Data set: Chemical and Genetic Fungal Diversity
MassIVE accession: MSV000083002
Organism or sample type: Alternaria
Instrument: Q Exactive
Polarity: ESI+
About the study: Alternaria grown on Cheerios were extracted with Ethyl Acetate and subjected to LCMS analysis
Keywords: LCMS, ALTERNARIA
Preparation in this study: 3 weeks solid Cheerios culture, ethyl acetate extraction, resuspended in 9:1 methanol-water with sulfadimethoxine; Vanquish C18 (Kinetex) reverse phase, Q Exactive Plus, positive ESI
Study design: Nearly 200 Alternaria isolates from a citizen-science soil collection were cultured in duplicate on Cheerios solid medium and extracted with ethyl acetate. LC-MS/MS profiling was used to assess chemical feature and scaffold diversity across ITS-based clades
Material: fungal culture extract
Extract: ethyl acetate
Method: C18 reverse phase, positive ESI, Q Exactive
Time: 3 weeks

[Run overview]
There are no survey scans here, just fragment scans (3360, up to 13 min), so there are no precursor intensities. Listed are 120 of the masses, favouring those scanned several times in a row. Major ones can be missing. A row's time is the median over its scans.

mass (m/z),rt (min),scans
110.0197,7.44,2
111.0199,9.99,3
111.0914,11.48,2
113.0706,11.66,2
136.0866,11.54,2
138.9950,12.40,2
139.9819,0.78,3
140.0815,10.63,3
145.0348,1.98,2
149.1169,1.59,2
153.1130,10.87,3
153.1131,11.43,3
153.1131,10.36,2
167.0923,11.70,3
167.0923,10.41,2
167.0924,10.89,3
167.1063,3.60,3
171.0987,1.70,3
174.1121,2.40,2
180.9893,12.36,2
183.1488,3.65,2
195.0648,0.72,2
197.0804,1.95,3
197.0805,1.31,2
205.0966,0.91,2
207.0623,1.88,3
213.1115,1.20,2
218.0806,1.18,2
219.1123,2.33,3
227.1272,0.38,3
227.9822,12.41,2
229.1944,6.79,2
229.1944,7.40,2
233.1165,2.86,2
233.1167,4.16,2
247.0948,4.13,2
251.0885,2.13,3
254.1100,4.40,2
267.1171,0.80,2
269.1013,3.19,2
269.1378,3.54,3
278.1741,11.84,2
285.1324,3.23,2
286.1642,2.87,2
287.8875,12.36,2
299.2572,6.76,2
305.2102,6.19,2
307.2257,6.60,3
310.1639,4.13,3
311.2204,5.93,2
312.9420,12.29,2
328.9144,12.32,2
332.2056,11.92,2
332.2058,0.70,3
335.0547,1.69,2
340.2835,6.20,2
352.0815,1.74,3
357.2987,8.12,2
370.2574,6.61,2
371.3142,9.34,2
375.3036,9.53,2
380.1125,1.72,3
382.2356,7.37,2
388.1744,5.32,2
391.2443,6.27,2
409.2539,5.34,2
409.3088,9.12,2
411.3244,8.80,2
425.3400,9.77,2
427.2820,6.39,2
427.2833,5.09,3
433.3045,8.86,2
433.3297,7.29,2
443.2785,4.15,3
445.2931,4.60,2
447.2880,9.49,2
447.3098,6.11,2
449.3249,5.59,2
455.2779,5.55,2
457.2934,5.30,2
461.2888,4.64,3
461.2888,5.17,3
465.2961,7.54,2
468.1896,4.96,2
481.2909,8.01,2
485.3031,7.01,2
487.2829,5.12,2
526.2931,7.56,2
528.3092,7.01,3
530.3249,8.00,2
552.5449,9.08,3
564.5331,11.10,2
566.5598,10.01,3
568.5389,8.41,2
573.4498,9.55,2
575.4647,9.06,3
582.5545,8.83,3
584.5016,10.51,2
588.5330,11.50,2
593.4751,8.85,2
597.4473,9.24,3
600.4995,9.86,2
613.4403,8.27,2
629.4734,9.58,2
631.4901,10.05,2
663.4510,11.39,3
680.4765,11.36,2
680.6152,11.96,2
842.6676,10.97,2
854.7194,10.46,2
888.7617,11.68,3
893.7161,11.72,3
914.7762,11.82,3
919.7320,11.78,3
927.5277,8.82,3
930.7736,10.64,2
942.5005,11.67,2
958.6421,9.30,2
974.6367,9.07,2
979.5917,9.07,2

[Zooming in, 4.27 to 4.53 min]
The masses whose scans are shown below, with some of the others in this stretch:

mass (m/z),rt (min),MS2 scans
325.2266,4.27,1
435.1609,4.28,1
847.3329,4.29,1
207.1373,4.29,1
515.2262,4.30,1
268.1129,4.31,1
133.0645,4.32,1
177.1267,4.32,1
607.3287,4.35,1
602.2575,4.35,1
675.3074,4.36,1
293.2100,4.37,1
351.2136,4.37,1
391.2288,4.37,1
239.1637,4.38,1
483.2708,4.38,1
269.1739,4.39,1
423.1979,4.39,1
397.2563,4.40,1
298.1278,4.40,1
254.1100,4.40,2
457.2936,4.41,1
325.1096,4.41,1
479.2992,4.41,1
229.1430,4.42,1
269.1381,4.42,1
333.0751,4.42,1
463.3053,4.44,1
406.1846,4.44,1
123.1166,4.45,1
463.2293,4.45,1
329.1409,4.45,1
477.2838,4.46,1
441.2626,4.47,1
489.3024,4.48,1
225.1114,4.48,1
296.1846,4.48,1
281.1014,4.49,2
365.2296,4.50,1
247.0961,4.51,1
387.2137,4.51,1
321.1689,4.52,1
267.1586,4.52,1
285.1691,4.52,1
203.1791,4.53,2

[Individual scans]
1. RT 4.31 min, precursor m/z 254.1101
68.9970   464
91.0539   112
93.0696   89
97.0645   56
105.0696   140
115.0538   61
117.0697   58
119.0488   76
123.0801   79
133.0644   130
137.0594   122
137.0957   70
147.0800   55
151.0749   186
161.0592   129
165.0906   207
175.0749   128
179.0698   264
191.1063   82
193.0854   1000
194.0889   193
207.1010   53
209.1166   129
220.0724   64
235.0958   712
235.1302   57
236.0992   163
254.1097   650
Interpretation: Fragments with one fitting formula: 97.0645 C6H9O+. Formula: undetermined. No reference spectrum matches.

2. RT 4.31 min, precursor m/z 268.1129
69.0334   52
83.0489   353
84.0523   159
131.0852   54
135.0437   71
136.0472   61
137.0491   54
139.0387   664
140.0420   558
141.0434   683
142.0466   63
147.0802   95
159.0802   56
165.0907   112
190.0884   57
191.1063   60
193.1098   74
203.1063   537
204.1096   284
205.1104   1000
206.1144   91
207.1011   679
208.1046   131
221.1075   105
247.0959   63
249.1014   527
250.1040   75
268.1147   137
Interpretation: Fragments with one fitting formula: 165.0907 C10H13O2+, 131.0852 C10H11+, 83.0489 C5H7O+, 69.0334 C4H5O+. Formula: undetermined. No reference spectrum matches.

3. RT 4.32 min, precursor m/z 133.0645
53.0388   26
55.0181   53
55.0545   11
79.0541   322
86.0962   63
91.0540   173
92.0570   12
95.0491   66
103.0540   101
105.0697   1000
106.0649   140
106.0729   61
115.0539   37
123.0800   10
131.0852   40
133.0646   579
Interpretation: The ion is C9H9O+.
Fragment ions:
  m/z 133.0646 C9H9O+ precursor
  m/z 105.0697 C8H9+ (CO lost)
  m/z 103.0540 C8H7+ (CH2O lost)
  m/z 95.0491 C6H7O+ (C3H2 lost)
  m/z 91.0540 C7H7+ (C2H2O lost)
  m/z 79.0541 C6H7+ (C3H2O lost)
  m/z 55.0181 C3H3O+ (C6H6 lost)

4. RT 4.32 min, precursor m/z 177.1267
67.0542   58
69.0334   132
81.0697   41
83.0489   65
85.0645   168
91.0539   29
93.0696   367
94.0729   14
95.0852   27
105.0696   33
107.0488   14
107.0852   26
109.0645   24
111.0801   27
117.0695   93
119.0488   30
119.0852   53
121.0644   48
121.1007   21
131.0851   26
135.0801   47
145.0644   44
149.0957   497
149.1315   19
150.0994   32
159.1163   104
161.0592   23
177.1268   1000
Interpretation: The ion is C12H17O+.
Fragment ions:
  m/z 177.1268 C12H17O+ precursor
  m/z 159.1163 C12H15+ (H2O lost)
  m/z 149.0957 C10H13O+ (C2H4 lost)
  m/z 135.0801 C9H11O+ (C3H6 lost)
  m/z 131.0851 C10H11+ (C2H6O lost)
  m/z 121.0644 C8H9O+ (C4H8 lost)
  m/z 119.0852 C9H11+ (C3H6O lost)
  m/z 119.0488 C8H7O+ (C4H10 lost)
  m/z 117.0695 C9H9+ (C3H8O lost)
  m/z 111.0801 C7H11O+ (C5H6 lost)
  m/z 109.0645 C7H9O+ (C5H8 lost)
  m/z 107.0852 C8H11+ (C4H6O lost)
  m/z 105.0696 C8H9+ (C4H8O lost)
  m/z 95.0852 C7H11+ (C5H6O lost)
  m/z 93.0696 C7H9+ (C5H8O lost)
  m/z 91.0539 C7H7+ (C5H10O lost)
  m/z 85.0645 C5H9O+ (C7H8 lost)
  m/z 83.0489 C5H7O+ (C7H10 lost)
  m/z 81.0697 C6H9+ (C6H8O lost)
  m/z 69.0334 C4H5O+
  m/z 67.0542 C5H7+

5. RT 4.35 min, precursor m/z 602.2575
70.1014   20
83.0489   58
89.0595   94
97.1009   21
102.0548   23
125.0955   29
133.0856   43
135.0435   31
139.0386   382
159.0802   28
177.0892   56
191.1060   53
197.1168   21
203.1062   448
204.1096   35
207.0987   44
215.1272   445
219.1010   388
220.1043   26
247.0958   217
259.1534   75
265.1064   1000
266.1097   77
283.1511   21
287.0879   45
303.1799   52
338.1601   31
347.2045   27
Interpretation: C31H40NO11+; most likely C31H36O11 as [M+NH4]+. No structure assigned. This ion alone may not settle the call.
Fragment ions:
  m/z 303.1799 C15H27O6+
  m/z 265.1064 C14H17O5+
  m/z 259.1534 C13H23O5+
  m/z 247.0958 C14H15O4+
  m/z 219.1010 C13H15O3+
  m/z 215.1272 C11H19O4+
  m/z 203.1062 C13H15O2+
  m/z 191.1060 C12H15O2+
  m/z 139.0386 C7H7O3+
  m/z 133.0856 C6H13O3+
  m/z 89.0595 C4H9O2+
  m/z 83.0489 C5H7O+

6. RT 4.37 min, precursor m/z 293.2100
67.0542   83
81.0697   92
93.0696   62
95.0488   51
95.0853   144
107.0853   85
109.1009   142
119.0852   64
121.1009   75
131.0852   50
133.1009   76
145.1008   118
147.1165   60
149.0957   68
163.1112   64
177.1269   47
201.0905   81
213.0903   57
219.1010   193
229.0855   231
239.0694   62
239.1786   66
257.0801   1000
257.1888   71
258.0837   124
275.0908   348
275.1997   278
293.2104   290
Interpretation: The ion is C18H29O3+. Much of the strong signal is not assigned to this ion.

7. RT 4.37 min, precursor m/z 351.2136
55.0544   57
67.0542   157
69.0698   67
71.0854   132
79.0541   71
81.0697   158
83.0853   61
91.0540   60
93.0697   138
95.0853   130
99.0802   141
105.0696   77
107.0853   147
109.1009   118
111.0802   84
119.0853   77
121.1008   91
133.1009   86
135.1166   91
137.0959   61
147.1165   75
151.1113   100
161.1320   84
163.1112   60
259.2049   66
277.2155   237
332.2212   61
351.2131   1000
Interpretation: C18H32NaO5+; most likely C18H32O5 as [M+Na]+. No structure assigned. A better scan would help confirm this.
Fragment ions:
  m/z 351.2131 C18H32NaO5+ precursor
  m/z 277.2155 C18H29O2+
  m/z 259.2049 C18H27O+
  m/z 163.1112 C11H15O+
  m/z 161.1320 C12H17+
  m/z 151.1113 C10H15O+
  m/z 147.1165 C11H15+
  m/z 137.0959 C9H13O+
  m/z 135.1166 C10H15+
  m/z 133.1009 C10H13+
  m/z 119.0853 C9H11+
  m/z 111.0802 C7H11O+
  m/z 109.1009 C8H13+
  m/z 107.0853 C8H11+
  m/z 105.0696 C8H9+
  m/z 99.0802 C6H11O+
  m/z 95.0853 C7H11+
  m/z 93.0697 C7H9+
  m/z 91.0540 C7H7+
  m/z 83.0853 C6H11+
  m/z 81.0697 C6H9+
  m/z 79.0541 C6H7+
  m/z 71.0854 C5H11+
  m/z 69.0698 C5H9+
  m/z 67.0542 C5H7+
  m/z 55.0544 C4H7+

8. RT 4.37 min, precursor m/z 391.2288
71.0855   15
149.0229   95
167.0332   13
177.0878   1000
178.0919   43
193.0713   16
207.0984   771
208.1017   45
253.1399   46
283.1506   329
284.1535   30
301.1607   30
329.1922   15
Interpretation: Hexa(methoxymethyl)melamine, C15H30N6O6, [M+H]+, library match (level 2). SMILES COCN(COC)c1nc(N(COC)COC)nc(N(COC)COC)n1. Compound class: Organonitrogen compounds.
Fragment ions:
  m/z 329.1922 C13H25N6O4+ (C2H6O2 lost)
  m/z 301.1607 C11H21N6O4+ (C4H10O2 lost)
  m/z 207.0984 C8H11N6O+
  m/z 177.0878 C7H9N6+

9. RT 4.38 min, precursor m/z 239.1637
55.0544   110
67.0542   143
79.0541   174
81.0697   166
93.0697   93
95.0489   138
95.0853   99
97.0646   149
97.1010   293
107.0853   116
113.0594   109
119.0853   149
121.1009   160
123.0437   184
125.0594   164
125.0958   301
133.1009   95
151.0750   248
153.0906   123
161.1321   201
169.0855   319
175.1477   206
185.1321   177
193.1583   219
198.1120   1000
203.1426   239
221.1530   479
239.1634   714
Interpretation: The ion is C14H23O3+.
Fragment ions:
  m/z 239.1634 C14H23O3+ precursor
  m/z 221.1530 C14H21O2+ (H2O lost)
  m/z 203.1426 C14H19O+ (2 H2O lost)
  m/z 193.1583 C13H21O+ (CH2O2 lost)
  m/z 185.1321 C14H17+ (3 H2O lost)
  m/z 175.1477 C13H19+ (CH2O2 + H2O lost)
  m/z 169.0855 C9H13O3+ (C5H10 lost)
  m/z 161.1321 C12H17+ (C2H6O3 lost)
  m/z 153.0906 C9H13O2+ (C5H10O lost)
  m/z 151.0750 C9H11O2+ (C5H12O lost)
  m/z 133.1009 C10H13+
  m/z 125.0958 C8H13O+
  m/z 125.0594 C7H9O2+
  m/z 123.0437 C7H7O2+
  m/z 119.0853 C9H11+
  m/z 113.0594 C6H9O2+
  m/z 107.0853 C8H11+
  m/z 97.1010 C7H13+
  m/z 97.0646 C6H9O+
  m/z 95.0853 C7H11+
  m/z 95.0489 C6H7O+
  m/z 93.0697 C7H9+
  m/z 81.0697 C6H9+
  m/z 79.0541 C6H7+
  m/z 67.0542 C5H7+
  m/z 55.0544 C4H7+

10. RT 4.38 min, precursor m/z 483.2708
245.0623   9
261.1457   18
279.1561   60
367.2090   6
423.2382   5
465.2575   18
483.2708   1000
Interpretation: Ion formula probably C27H40NaO6+.
Fragment ions:
  m/z 483.2708 C27H40NaO6+ precursor
  m/z 367.2090 C18H32NaO6+
  m/z 279.1561 C14H24NaO4+
  m/z 261.1457 C14H22NaO3+

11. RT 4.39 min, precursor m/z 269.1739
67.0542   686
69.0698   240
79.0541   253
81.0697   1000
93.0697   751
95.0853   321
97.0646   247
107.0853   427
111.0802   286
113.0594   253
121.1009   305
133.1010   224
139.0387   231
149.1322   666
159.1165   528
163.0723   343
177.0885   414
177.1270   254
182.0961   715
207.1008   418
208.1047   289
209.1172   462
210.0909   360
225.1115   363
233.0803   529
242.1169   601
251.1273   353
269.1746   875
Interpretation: The ion is C15H25O4+.
Fragment ions:
  m/z 269.1746 C15H25O4+ precursor
  m/z 225.1115 C12H17O4+ (C3H8 lost)
  m/z 209.1172 C12H17O3+ (C3H8O lost)
  m/z 207.1008 C12H15O3+
  m/z 177.1270 C12H17O+ (C3H8O3 lost)
  m/z 159.1165 C12H15+
  m/z 149.1322 C11H17+
  m/z 139.0387 C7H7O3+
  m/z 133.1010 C10H13+
  m/z 113.0594 C6H9O2+
  m/z 111.0802 C7H11O+
  m/z 107.0853 C8H11+
  m/z 97.0646 C6H9O+
  m/z 95.0853 C7H11+
  m/z 93.0697 C7H9+
  m/z 81.0697 C6H9+
  m/z 79.0541 C6H7+
  m/z 69.0698 C5H9+
  m/z 67.0542 C5H7+

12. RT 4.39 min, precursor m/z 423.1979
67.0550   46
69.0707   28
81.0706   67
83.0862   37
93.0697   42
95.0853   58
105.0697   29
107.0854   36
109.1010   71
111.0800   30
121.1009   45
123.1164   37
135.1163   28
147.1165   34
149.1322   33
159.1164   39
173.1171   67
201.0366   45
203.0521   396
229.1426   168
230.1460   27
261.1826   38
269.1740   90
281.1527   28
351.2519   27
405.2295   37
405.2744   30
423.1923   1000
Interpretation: Fragments with one fitting formula: 173.1171 C9H17O3+, 159.1164 C12H15+, 149.1322 C11H17+, 147.1165 C11H15+, 135.1163 C10H15+, 123.1164 C9H15+, 111.0800 C7H11O+, 109.1010 C8H13+, 107.0854 C8H11+, 105.0697 C8H9+, 95.0853 C7H11+, 93.0697 C7H9+. Formula candidates: C20H32NaO8+, score 0.21. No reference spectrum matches.

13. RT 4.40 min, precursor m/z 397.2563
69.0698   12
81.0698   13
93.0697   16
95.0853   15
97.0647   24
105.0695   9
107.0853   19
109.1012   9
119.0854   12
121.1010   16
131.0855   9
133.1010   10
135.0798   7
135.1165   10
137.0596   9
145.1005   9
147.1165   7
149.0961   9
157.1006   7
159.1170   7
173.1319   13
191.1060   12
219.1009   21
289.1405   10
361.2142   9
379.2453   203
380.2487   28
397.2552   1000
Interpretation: C20H38NaO6+; most likely C20H38O6 as [M+Na]+. No structure assigned. Class: Prenol lipids.
Fragment ions:
  m/z 397.2552 C20H38NaO6+ precursor
  m/z 379.2453 C20H36NaO5+ (H2O lost)
  m/z 191.1060 C12H15O2+
  m/z 173.1319 C13H17+
  m/z 149.0961 C10H13O+
  m/z 145.1005 C11H13+
  m/z 137.0596 C8H9O2+
  m/z 135.1165 C10H15+
  m/z 133.1010 C10H13+
  m/z 131.0855 C10H11+
  m/z 119.0854 C9H11+
  m/z 109.1012 C8H13+
  m/z 107.0853 C8H11+
  m/z 105.0695 C8H9+
  m/z 97.0647 C6H9O+
  m/z 95.0853 C7H11+
  m/z 93.0697 C7H9+
  m/z 81.0698 C6H9+
  m/z 69.0698 C5H9+

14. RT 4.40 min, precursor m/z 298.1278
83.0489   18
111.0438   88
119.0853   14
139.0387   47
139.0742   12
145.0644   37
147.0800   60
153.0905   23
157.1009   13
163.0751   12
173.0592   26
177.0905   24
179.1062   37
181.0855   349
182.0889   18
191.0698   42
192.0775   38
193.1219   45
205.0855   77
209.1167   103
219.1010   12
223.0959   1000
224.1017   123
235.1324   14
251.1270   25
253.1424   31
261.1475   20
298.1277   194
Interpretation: Ion formula probably C14H20NO6+.
Fragment ions:
  m/z 298.1277 C14H20NO6+ precursor
  m/z 223.0959 C12H15O4+ (C2H5NO2 lost)
  m/z 209.1167 C12H17O3+ (C2H3NO3 lost)
  m/z 205.0855 C12H13O3+ (C2H7NO3 lost)
  m/z 193.1219 C12H17O2+
  m/z 191.0698 C11H11O3+
  m/z 181.0855 C10H13O3+
  m/z 147.0800 C10H11O+
  m/z 139.0387 C7H7O3+
  m/z 111.0438 C6H7O2+

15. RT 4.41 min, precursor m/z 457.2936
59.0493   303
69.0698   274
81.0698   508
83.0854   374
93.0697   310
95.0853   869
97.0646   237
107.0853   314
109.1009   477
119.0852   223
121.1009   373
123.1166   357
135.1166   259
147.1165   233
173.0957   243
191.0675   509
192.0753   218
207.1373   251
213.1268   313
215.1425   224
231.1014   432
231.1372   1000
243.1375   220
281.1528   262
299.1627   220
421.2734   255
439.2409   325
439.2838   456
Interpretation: The ion is C28H41O5+.
Fragment ions:
  m/z 439.2838 C28H39O4+ (H2O lost)
  m/z 421.2734 C28H37O3+ (2 H2O lost)
  m/z 299.1627 C19H23O3+
  m/z 281.1528 C19H21O2+
  m/z 243.1375 C16H19O2+
  m/z 231.1372 C15H19O2+
  m/z 231.1014 C14H15O3+
  m/z 215.1425 C15H19O+
  m/z 213.1268 C15H17O+
  m/z 207.1373 C13H19O2+
  m/z 173.0957 C12H13O+
  m/z 147.1165 C11H15+
  m/z 135.1166 C10H15+
  m/z 123.1166 C9H15+
  m/z 119.0852 C9H11+
  m/z 109.1009 C8H13+
  m/z 107.0853 C8H11+
  m/z 97.0646 C6H9O+
  m/z 95.0853 C7H11+
  m/z 93.0697 C7H9+
  m/z 83.0854 C6H11+
  m/z 81.0698 C6H9+
  m/z 69.0698 C5H9+
  m/z 59.0493 C3H7O+

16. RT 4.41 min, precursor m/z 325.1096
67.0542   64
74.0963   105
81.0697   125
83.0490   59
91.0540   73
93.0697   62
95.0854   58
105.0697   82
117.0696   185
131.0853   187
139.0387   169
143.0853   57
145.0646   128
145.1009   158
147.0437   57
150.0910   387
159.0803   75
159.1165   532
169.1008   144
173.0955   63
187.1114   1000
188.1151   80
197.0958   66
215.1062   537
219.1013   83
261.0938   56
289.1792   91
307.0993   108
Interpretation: Ion formula probably C16H21O5S+.
Fragment ions:
  m/z 307.0993 C16H19O4S+ (H2O lost)
  m/z 261.0938 C15H17O2S+ (CH2O2 + H2O lost)
  m/z 219.1013 C13H15O3+
  m/z 215.1062 C14H15O2+
  m/z 197.0958 C14H13O+
  m/z 187.1114 C13H15O+
  m/z 173.0955 C12H13O+
  m/z 169.1008 C13H13+
  m/z 159.1165 C12H15+
  m/z 159.0803 C11H11O+
  m/z 147.0437 C9H7O2+
  m/z 145.1009 C11H13+
  m/z 145.0646 C10H9O+
  m/z 143.0853 C11H11+
  m/z 139.0387 C7H7O3+
  m/z 131.0853 C10H11+
  m/z 117.0696 C9H9+
  m/z 105.0697 C8H9+
  m/z 95.0854 C7H11+
  m/z 93.0697 C7H9+
  m/z 91.0540 C7H7+
  m/z 83.0490 C5H7O+
  m/z 81.0697 C6H9+
  m/z 67.0542 C5H7+

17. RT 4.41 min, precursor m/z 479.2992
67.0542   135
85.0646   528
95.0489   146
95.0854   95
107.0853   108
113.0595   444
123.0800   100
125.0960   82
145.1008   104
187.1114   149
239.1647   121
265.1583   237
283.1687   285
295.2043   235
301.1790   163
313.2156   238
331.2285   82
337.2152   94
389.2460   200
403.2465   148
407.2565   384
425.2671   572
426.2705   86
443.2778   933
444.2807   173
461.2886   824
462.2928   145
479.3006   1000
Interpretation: C27H43O7+; most likely C27H42O7 as [M+H]+. No structure assigned. Class: Steroids and steroid derivatives.
Fragment ions:
  m/z 479.3006 C27H43O7+ precursor
  m/z 461.2886 C27H41O6+ (H2O lost)
  m/z 443.2778 C27H39O5+ (2 H2O lost)
  m/z 425.2671 C27H37O4+ (3 H2O lost)
  m/z 407.2565 C27H35O3+
  m/z 403.2465 C24H35O5+ (C3H8O2 lost)
  m/z 389.2460 C27H33O2+
  m/z 313.2156 C21H29O2+
  m/z 301.1790 C19H25O3+
  m/z 187.1114 C13H15O+
  m/z 145.1008 C11H13+
  m/z 125.0960 C8H13O+
  m/z 123.0800 C8H11O+
  m/z 113.0595 C6H9O2+
  m/z 107.0853 C8H11+
  m/z 95.0854 C7H11+
  m/z 95.0489 C6H7O+
  m/z 85.0646 C5H9O+
  m/z 67.0542 C5H7+

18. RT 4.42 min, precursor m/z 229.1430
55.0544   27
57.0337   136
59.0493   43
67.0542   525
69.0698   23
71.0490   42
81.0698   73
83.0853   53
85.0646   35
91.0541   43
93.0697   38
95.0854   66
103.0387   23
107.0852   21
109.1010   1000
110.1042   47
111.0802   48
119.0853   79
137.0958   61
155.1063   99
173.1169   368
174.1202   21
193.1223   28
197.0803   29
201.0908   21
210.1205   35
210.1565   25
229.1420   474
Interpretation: C12H21O4+; most likely C12H20O4 as [M+H]+. No structure assigned.
Fragment ions:
  m/z 229.1420 C12H21O4+ precursor
  m/z 173.1169 C9H17O3+ (C3H4O lost)
  m/z 155.1063 C9H15O2+ (C3H6O2 lost)
  m/z 137.0958 C9H13O+ (C3H8O3 lost)
  m/z 119.0853 C9H11+
  m/z 111.0802 C7H11O+
  m/z 109.1010 C8H13+
  m/z 95.0854 C7H11+
  m/z 91.0541 C7H7+
  m/z 83.0853 C6H11+
  m/z 81.0698 C6H9+
  m/z 71.0490 C4H7O+
  m/z 67.0542 C5H7+
  m/z 59.0493 C3H7O+
  m/z 57.0337 C3H5O+

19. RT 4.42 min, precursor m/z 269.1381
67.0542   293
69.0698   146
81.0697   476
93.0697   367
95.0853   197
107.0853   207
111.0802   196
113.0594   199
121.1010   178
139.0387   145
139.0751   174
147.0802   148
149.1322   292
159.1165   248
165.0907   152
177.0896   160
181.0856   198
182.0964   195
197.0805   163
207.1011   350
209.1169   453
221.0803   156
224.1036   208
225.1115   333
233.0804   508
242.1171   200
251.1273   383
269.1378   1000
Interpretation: C14H21O5+; most likely C14H20O5 as [M+H]+. No structure assigned. A better scan would help confirm this.
Fragment ions:
  m/z 269.1378 C14H21O5+ precursor
  m/z 251.1273 C14H19O4+ (H2O lost)
  m/z 225.1115 C12H17O4+ (C2H4O lost)
  m/z 224.1036 C12H16O4+•
  m/z 221.0803 C12H13O4+
  m/z 209.1169 C12H17O3+ (C2H4O2 lost)
  m/z 207.1011 C12H15O3+ (C2H6O2 lost)
  m/z 197.0805 C10H13O4+ (C4H8O lost)
  m/z 181.0856 C10H13O3+ (C4H8O2 lost)
  m/z 177.0896 C11H13O2+ (C3H8O3 lost)
  m/z 165.0907 C10H13O2+
  m/z 159.1165 C12H15+
  m/z 149.1322 C11H17+
  m/z 147.0802 C10H11O+
  m/z 139.0751 C8H11O2+
  m/z 139.0387 C7H7O3+
  m/z 113.0594 C6H9O2+
  m/z 111.0802 C7H11O+
  m/z 107.0853 C8H11+
  m/z 95.0853 C7H11+
  m/z 93.0697 C7H9+
  m/z 81.0697 C6H9+
  m/z 69.0698 C5H9+
  m/z 67.0542 C5H7+
Possible structures for C14H20O5 [M+H]+ (probability):
  COc1cc(C(C)=CC(C)(O)C(C)O)oc(=O)c1C 16%
  COc1cc(C(C)(O)C=C(C)C(C)O)oc(=O)c1C 3%
  none of these 81%

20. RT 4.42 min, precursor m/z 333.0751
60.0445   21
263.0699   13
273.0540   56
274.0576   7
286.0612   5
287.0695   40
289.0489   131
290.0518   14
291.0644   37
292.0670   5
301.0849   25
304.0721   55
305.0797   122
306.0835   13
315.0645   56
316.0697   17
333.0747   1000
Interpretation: The ion is C20H13O5+.
Fragment ions:
  m/z 333.0747 C20H13O5+ precursor
  m/z 315.0645 C20H11O4+ (H2O lost)
  m/z 305.0797 C19H13O4+ (CO lost)
  m/z 304.0721 C19H12O4+•
  m/z 291.0644 C18H11O4+ (C2H2O lost)
  m/z 287.0695 C19H11O3+ (CH2O2 lost)
  m/z 263.0699 C17H11O3+ (C3H2O2 lost)

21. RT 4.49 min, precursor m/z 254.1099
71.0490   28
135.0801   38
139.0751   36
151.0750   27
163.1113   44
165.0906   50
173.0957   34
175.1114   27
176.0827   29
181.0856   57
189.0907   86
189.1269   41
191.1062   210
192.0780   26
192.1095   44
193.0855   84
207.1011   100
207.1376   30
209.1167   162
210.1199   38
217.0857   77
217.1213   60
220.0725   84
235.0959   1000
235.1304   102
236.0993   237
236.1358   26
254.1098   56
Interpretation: Ion formula probably C13H17O5+. The selected precursor is its M+1 isotope peak.

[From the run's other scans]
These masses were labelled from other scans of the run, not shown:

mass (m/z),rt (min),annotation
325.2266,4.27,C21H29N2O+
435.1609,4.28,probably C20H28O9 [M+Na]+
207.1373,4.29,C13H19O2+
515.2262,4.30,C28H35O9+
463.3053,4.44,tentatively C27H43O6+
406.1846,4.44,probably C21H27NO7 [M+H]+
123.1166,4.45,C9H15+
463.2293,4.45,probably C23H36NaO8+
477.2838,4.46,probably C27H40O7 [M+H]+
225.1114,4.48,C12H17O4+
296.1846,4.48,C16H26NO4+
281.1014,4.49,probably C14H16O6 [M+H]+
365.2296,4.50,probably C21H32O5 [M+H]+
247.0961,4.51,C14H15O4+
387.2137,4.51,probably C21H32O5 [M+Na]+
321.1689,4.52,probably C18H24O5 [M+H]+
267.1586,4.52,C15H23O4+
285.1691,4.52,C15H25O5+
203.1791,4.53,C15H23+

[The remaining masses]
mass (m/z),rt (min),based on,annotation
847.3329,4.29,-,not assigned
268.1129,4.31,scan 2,not assigned
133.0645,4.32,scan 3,C9H9O+
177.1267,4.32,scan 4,C12H17O+
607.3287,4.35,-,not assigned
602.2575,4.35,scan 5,probably C31H36O11 [M+NH4]+
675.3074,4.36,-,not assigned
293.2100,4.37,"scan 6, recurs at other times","probably C18H29O3+ (the spectrum may be mixed) (perhaps background, or a peak's tail)"
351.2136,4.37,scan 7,probably C18H32O5 [M+Na]+
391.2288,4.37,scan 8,"putatively Hexa(methoxymethyl)melamine, C15H30N6O6 [M+H]+, usually a lab contaminant"
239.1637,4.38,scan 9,C14H23O3+
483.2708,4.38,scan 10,tentatively C27H40NaO6+
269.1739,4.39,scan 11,C15H25O4+
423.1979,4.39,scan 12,not assigned
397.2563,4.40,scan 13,probably C20H38O6 [M+Na]+
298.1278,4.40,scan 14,tentatively C14H20NO6+
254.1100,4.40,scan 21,perhaps an isotope peak of C13H17O5+
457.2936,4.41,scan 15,C28H41O5+
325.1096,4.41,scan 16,tentatively C16H21O5S+
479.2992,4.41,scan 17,probably C27H42O7 [M+H]+
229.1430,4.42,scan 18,probably C12H20O4 [M+H]+
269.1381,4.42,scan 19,probably C14H20O5 [M+H]+
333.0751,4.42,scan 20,C20H13O5+
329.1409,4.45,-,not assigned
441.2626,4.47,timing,probably [M+H-2H2O]+ of the molecule that gives 477.2838 (C27H40O7)
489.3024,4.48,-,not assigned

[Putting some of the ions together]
- At 4.46 min, 2 masses probably come from one molecule, C27H40O7: 477.2838 [M+H]+ and 441.2626 [M+H-2H2O]+.